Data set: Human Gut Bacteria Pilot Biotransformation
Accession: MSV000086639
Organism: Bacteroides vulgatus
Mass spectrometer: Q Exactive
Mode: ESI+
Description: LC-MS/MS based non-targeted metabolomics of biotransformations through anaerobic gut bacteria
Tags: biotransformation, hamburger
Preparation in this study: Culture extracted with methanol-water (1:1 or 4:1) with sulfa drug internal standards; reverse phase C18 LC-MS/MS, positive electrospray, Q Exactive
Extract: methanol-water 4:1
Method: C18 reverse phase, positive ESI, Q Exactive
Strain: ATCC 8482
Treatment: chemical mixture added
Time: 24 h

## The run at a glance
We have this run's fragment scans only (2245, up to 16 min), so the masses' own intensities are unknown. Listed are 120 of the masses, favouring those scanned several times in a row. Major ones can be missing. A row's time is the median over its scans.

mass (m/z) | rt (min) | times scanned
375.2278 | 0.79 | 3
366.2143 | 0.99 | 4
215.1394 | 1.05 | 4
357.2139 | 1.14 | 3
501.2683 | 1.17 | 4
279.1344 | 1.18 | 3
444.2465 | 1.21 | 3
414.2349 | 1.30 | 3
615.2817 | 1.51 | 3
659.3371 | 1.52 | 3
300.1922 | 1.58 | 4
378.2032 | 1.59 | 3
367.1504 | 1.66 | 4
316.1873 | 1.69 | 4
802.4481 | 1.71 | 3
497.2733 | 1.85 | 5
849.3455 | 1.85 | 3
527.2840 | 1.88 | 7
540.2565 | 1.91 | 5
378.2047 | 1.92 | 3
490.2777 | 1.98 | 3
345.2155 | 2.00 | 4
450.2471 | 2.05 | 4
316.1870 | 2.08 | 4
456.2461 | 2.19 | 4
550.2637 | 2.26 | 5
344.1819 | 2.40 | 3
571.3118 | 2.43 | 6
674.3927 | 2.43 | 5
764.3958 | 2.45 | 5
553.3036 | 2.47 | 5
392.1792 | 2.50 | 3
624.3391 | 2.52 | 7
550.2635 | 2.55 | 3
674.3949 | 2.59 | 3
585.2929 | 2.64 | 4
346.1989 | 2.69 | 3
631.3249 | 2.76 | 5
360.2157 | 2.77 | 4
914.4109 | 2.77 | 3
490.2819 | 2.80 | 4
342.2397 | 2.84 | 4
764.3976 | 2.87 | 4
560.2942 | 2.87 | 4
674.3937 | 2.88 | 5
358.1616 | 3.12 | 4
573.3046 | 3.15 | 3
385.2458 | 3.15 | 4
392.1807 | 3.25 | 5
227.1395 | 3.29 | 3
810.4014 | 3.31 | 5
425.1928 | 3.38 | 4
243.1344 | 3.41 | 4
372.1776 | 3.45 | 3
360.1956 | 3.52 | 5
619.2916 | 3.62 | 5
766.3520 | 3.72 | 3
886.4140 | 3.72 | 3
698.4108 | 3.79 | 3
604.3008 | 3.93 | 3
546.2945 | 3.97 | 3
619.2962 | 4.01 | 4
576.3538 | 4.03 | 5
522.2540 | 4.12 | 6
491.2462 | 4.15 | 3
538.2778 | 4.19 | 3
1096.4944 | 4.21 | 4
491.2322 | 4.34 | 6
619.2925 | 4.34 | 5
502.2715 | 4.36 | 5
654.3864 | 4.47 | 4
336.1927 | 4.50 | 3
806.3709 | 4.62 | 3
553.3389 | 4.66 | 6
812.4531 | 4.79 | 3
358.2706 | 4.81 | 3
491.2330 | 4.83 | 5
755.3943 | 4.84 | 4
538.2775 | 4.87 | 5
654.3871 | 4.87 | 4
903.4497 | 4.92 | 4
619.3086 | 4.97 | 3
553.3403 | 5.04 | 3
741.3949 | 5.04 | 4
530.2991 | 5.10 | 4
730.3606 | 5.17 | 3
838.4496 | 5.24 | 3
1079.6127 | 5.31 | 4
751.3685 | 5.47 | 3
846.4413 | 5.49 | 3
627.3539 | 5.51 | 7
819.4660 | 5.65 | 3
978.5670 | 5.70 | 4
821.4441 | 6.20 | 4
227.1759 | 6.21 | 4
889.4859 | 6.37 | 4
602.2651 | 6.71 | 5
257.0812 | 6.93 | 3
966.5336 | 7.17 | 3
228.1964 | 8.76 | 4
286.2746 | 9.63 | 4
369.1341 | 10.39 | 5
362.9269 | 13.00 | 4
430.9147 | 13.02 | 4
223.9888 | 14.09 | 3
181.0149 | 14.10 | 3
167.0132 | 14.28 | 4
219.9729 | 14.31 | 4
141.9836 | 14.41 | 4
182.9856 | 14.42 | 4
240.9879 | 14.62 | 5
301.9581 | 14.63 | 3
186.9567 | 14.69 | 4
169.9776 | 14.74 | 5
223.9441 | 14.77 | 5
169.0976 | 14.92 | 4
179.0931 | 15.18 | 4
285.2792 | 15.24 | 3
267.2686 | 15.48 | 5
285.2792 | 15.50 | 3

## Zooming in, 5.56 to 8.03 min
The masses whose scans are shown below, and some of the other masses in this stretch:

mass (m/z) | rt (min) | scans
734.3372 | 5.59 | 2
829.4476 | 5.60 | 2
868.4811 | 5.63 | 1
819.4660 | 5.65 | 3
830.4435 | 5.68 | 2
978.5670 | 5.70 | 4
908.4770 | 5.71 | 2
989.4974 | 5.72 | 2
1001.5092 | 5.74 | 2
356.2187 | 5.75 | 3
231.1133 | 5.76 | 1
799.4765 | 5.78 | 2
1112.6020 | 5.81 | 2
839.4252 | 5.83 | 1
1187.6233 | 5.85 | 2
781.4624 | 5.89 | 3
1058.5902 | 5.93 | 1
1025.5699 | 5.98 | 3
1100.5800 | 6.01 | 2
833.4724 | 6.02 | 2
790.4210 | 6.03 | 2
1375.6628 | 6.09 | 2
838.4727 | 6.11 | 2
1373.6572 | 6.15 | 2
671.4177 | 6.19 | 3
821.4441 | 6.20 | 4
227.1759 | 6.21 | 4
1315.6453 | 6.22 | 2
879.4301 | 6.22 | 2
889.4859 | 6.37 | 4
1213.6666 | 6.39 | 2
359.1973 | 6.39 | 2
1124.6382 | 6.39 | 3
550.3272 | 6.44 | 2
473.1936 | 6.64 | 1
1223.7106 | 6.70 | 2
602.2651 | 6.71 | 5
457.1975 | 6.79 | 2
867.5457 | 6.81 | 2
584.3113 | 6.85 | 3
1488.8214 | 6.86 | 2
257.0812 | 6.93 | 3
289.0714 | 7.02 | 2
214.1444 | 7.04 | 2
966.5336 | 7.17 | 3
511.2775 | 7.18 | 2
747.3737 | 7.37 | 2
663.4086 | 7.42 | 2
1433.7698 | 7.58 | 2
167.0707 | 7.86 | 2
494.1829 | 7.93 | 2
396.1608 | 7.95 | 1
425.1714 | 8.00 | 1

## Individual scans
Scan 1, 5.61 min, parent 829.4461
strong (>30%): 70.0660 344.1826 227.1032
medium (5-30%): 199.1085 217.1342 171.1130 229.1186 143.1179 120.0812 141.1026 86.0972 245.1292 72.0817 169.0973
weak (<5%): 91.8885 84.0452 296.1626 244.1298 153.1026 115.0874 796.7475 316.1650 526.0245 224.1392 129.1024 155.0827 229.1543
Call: Tentative composition C40H61N8O11+. Estimated probability 0.53.

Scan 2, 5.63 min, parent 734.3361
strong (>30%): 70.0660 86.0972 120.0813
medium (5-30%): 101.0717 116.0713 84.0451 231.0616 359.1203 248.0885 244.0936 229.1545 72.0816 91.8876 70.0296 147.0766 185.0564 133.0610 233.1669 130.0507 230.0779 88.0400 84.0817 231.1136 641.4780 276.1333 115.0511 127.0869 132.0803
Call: C33H48N7O12+; most likely C33H47N7O12 as [M+H]+. No structure assigned. Estimated probability 0.78.

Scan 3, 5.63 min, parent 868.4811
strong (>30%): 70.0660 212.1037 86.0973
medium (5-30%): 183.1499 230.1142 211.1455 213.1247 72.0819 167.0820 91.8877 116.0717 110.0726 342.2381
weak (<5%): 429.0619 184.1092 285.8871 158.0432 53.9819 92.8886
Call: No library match. No confident formula. By mass alone: 167.0820 C8H11N2O2+, 86.0973 C5H12N+. Often a marker: 86.0973 (leucine or isoleucine immonium); isomers are possible.

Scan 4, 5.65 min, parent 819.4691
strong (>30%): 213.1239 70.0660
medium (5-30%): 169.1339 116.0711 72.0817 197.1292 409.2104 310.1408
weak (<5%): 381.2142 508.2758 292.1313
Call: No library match. No confident formula. By mass alone: 169.1339 C9H17N2O+, 116.0711 C5H10NO2+.

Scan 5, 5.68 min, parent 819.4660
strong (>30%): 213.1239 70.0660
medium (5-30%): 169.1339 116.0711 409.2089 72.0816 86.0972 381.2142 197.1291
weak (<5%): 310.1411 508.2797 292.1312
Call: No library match. No confident formula. By mass alone: 169.1339 C9H17N2O+, 116.0711 C5H10NO2+, 86.0972 C5H12N+, 72.0816 C4H10N+.

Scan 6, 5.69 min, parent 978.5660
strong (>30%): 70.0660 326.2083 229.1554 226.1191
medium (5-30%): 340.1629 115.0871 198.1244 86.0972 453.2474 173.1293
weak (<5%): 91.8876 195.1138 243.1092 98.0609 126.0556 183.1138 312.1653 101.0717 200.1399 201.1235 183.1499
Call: Tentative composition C45H76N11O13+. Estimated probability 0.59.

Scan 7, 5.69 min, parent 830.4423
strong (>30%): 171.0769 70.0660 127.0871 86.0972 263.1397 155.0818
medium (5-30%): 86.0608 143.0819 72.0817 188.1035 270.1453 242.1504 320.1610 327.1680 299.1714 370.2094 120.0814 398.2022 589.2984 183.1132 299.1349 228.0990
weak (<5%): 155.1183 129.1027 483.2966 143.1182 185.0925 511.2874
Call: C39H60N9O11+; most likely C39H59N9O11 as [M+H]+. No structure assigned. Estimated probability 0.88.

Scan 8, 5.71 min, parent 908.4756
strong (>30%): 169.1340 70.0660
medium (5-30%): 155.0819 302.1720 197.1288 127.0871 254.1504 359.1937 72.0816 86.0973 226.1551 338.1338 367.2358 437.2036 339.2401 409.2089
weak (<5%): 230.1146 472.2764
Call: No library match. No confident formula. By mass alone: 169.1340 C9H17N2O+, 155.0819 C7H11N2O2+, 127.0871 C6H11N2O+, 86.0973 C5H12N+, 72.0816 C4H10N+.

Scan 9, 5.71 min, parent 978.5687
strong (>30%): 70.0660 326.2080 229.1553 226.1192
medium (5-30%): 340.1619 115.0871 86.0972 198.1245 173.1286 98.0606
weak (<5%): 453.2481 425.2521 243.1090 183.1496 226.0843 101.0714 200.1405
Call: Tentative composition C45H76N11O13+. Estimated probability 0.59.

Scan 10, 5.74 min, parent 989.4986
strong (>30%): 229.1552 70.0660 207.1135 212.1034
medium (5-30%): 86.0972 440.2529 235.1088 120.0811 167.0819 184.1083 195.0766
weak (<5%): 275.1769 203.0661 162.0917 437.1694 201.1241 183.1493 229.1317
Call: Tentative composition C45H69N10O15+. Estimated probability 0.81.

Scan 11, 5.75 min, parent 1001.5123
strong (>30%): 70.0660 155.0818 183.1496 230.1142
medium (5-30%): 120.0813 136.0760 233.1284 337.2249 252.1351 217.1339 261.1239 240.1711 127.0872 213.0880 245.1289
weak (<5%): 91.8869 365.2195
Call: [M+H]+ of C50H68N10O12; a weak lead is CCC(C)C(NC(=O)C1CCCN1C(=O)CNC(=O)C1CCCN1C(=O)C(Cc1ccccc1)NC(=O)C1CCCN1C(=O)C(N)Cc1ccc(O)cc1)C(=O)N1CCCC1C(=O)NC(CC(N)=O)C(=O)O or something close to it. Estimated probability 0.51.
Candidates for C50H68N10O12 [M+H]+, with the chance of each:
  41% CCC(C)C(NC(=O)C1CCCN1C(=O)CNC(=O)C1CCCN1C(=O)C(Cc1ccccc1)NC(=O)C1CCCN1C(=O)C(N)Cc1ccc(O)cc1)C(=O)N1CCCC1C(=O)NC(CC(N)=O)C(=O)O
  59% something else

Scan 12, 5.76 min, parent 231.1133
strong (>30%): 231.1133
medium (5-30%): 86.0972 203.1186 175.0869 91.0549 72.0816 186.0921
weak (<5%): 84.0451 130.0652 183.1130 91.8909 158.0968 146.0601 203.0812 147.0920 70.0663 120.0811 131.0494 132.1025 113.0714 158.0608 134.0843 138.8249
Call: Ion formula C13H15N2O2+; adduct and structure open. Estimated probability 0.99.
Candidates, with the chance of each:
  12% 3-benzyl-6-(2-hydroxyethyl)piperazine-2,5-dione, O=C1NC(Cc2ccccc2)C(=O)NC1CCO as [M+H-H2O]+
  6% O=C1NC2CCC(=O)N2C1Cc1ccccc1 as [M+H]+
  82% something else

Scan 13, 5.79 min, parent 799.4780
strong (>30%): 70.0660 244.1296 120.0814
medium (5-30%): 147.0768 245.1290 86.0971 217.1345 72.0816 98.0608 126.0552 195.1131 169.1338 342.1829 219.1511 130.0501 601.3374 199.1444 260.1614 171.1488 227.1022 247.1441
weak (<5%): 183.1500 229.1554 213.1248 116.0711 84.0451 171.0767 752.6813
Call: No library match. No confident formula. By mass alone: 147.0768 C5H11N2O3+, 120.0814 C8H10N+, 86.0971 C5H12N+, 72.0816 C4H10N+, 70.0660 C4H8N+. Often a marker: 120.0814 (phenylalanine immonium), 86.0971 (leucine or isoleucine immonium), 70.0660 (proline immonium); isomers are possible.

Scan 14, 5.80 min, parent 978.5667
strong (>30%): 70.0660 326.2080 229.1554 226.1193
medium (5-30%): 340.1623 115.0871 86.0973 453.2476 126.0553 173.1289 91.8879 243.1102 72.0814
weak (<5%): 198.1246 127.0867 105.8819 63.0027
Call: Tentative composition C45H76N11O13+. Estimated probability 0.59.

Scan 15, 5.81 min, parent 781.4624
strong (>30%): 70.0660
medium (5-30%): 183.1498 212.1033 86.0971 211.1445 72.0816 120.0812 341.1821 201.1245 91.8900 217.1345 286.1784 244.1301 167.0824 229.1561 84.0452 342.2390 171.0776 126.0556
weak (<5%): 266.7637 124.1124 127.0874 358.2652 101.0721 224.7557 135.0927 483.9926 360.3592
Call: Tentative composition C40H61N8O8+. Another ion of the same compound would help confirm this. Estimated probability 0.69.

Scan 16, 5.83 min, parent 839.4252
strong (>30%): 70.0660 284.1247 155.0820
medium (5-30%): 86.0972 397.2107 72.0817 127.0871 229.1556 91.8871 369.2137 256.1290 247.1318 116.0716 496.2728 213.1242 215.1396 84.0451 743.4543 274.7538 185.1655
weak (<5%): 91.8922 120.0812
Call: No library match. No confident formula. By mass alone: 155.0820 C7H11N2O2+, 127.0871 C6H11N2O+, 86.0972 C5H12N+, 84.0451 C4H6NO+. Often a marker: 86.0972 (leucine or isoleucine immonium); isomers are possible.

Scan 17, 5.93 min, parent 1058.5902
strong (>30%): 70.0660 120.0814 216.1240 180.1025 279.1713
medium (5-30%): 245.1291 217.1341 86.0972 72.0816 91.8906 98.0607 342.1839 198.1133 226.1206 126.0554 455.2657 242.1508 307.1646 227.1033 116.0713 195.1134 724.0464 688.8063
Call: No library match. No confident formula. By mass alone: 126.0554 C6H8NO2+, 120.0814 C8H10N+, 98.0607 C5H8NO+, 86.0972 C5H12N+, 72.0816 C4H10N+. Often a marker: 120.0814 (phenylalanine immonium), 86.0972 (leucine or isoleucine immonium); isomers are possible.

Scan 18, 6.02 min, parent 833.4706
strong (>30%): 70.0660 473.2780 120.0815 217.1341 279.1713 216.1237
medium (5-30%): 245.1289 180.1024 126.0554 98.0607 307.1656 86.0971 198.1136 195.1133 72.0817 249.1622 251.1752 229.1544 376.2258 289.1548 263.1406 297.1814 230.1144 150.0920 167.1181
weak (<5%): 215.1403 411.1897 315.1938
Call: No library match. No confident formula. By mass alone: 150.0920 C9H12NO+, 126.0554 C6H8NO2+, 120.0815 C8H10N+, 98.0607 C5H8NO+, 86.0971 C5H12N+. Often a marker: 120.0815 (phenylalanine immonium); isomers are possible.

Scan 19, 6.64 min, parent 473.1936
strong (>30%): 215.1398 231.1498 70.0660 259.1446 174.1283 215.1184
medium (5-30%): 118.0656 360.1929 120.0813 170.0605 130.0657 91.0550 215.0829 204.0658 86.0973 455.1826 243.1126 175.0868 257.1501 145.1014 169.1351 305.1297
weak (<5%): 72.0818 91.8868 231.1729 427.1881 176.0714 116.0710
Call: Tentative composition C24H29N2O8+. Estimated probability 0.55.

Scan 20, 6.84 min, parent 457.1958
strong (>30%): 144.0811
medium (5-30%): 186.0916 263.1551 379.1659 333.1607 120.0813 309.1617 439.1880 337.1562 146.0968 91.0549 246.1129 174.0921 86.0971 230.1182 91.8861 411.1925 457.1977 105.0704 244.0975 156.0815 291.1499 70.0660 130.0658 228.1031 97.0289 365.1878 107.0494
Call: C24H29N2O7+; most likely C24H28N2O7 as [M+H]+. No structure assigned. Estimated probability 0.79.

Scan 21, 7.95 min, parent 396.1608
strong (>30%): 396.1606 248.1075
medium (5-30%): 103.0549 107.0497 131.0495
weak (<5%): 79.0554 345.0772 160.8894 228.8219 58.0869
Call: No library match. Candidate ion formulas, none certain: C26H22NO3+, score 0.62. By mass alone: 107.0497 C7H7O+, 103.0549 C8H7+.

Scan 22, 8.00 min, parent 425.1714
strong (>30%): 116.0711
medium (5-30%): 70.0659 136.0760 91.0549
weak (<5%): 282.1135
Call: Tentative composition C23H25N2O6+. Estimated probability 0.82.

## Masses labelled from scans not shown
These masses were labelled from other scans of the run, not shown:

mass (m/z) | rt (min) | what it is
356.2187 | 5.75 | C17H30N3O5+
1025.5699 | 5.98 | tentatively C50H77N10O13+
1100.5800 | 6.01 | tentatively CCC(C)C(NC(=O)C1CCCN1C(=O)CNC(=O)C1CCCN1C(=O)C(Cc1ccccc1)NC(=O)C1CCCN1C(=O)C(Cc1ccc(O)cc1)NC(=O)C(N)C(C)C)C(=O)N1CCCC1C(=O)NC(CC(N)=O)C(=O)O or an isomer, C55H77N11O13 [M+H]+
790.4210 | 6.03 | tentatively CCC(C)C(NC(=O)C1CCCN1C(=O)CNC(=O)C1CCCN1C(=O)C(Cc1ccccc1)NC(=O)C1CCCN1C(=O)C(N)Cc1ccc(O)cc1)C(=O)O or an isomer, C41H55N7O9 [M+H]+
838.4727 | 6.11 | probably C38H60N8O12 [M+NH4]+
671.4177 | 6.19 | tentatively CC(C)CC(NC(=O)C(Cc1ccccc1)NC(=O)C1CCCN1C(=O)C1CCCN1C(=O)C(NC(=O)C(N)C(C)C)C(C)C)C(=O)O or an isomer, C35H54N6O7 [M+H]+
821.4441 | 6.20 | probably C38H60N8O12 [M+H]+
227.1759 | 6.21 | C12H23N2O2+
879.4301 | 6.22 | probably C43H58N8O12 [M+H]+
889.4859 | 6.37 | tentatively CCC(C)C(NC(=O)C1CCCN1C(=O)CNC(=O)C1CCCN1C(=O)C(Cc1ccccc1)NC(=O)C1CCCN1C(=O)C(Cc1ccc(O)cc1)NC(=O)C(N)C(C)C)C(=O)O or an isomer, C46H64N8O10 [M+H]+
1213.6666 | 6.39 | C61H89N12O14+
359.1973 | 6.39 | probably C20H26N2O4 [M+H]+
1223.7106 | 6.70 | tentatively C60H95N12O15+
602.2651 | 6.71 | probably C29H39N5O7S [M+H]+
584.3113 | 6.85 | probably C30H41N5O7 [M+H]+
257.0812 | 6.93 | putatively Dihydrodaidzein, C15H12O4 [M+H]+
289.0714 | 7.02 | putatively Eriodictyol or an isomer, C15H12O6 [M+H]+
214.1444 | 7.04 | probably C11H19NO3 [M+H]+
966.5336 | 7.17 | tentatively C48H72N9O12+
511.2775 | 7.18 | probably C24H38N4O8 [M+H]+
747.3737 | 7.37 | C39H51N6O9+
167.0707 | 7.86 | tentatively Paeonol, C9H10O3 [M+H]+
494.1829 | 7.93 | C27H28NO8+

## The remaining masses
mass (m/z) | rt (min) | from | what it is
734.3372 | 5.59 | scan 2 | probably C33H47N7O12 [M+H]+
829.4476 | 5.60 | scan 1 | tentatively C40H61N8O11+
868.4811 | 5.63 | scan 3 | unassigned
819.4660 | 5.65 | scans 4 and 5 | unassigned
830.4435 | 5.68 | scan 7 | probably C39H59N9O11 [M+H]+
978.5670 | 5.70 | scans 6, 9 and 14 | tentatively C45H76N11O13+
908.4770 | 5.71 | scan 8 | unassigned
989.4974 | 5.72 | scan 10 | tentatively C45H69N10O15+
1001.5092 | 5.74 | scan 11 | tentatively CCC(C)C(NC(=O)C1CCCN1C(=O)CNC(=O)C1CCCN1C(=O)C(Cc1ccccc1)NC(=O)C1CCCN1C(=O)C(N)Cc1ccc(O)cc1)C(=O)N1CCCC1C(=O)NC(CC(N)=O)C(=O)O or an isomer, C50H68N10O12 [M+H]+
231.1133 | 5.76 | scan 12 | C13H15N2O2+
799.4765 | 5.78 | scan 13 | unassigned
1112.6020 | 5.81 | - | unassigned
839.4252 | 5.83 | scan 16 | unassigned
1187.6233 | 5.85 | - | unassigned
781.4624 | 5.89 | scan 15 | tentatively C40H61N8O8+
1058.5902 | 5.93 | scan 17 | unassigned
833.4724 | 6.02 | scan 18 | unassigned
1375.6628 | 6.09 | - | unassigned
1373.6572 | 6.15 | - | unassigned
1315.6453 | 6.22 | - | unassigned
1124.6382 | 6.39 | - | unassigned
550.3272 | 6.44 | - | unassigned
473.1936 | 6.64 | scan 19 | tentatively C24H29N2O8+
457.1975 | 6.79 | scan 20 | probably C24H28N2O7 [M+H]+
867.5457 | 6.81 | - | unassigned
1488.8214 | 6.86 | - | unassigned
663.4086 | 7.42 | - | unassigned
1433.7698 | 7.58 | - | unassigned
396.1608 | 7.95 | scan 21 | unassigned
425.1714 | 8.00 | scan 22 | tentatively C23H25N2O6+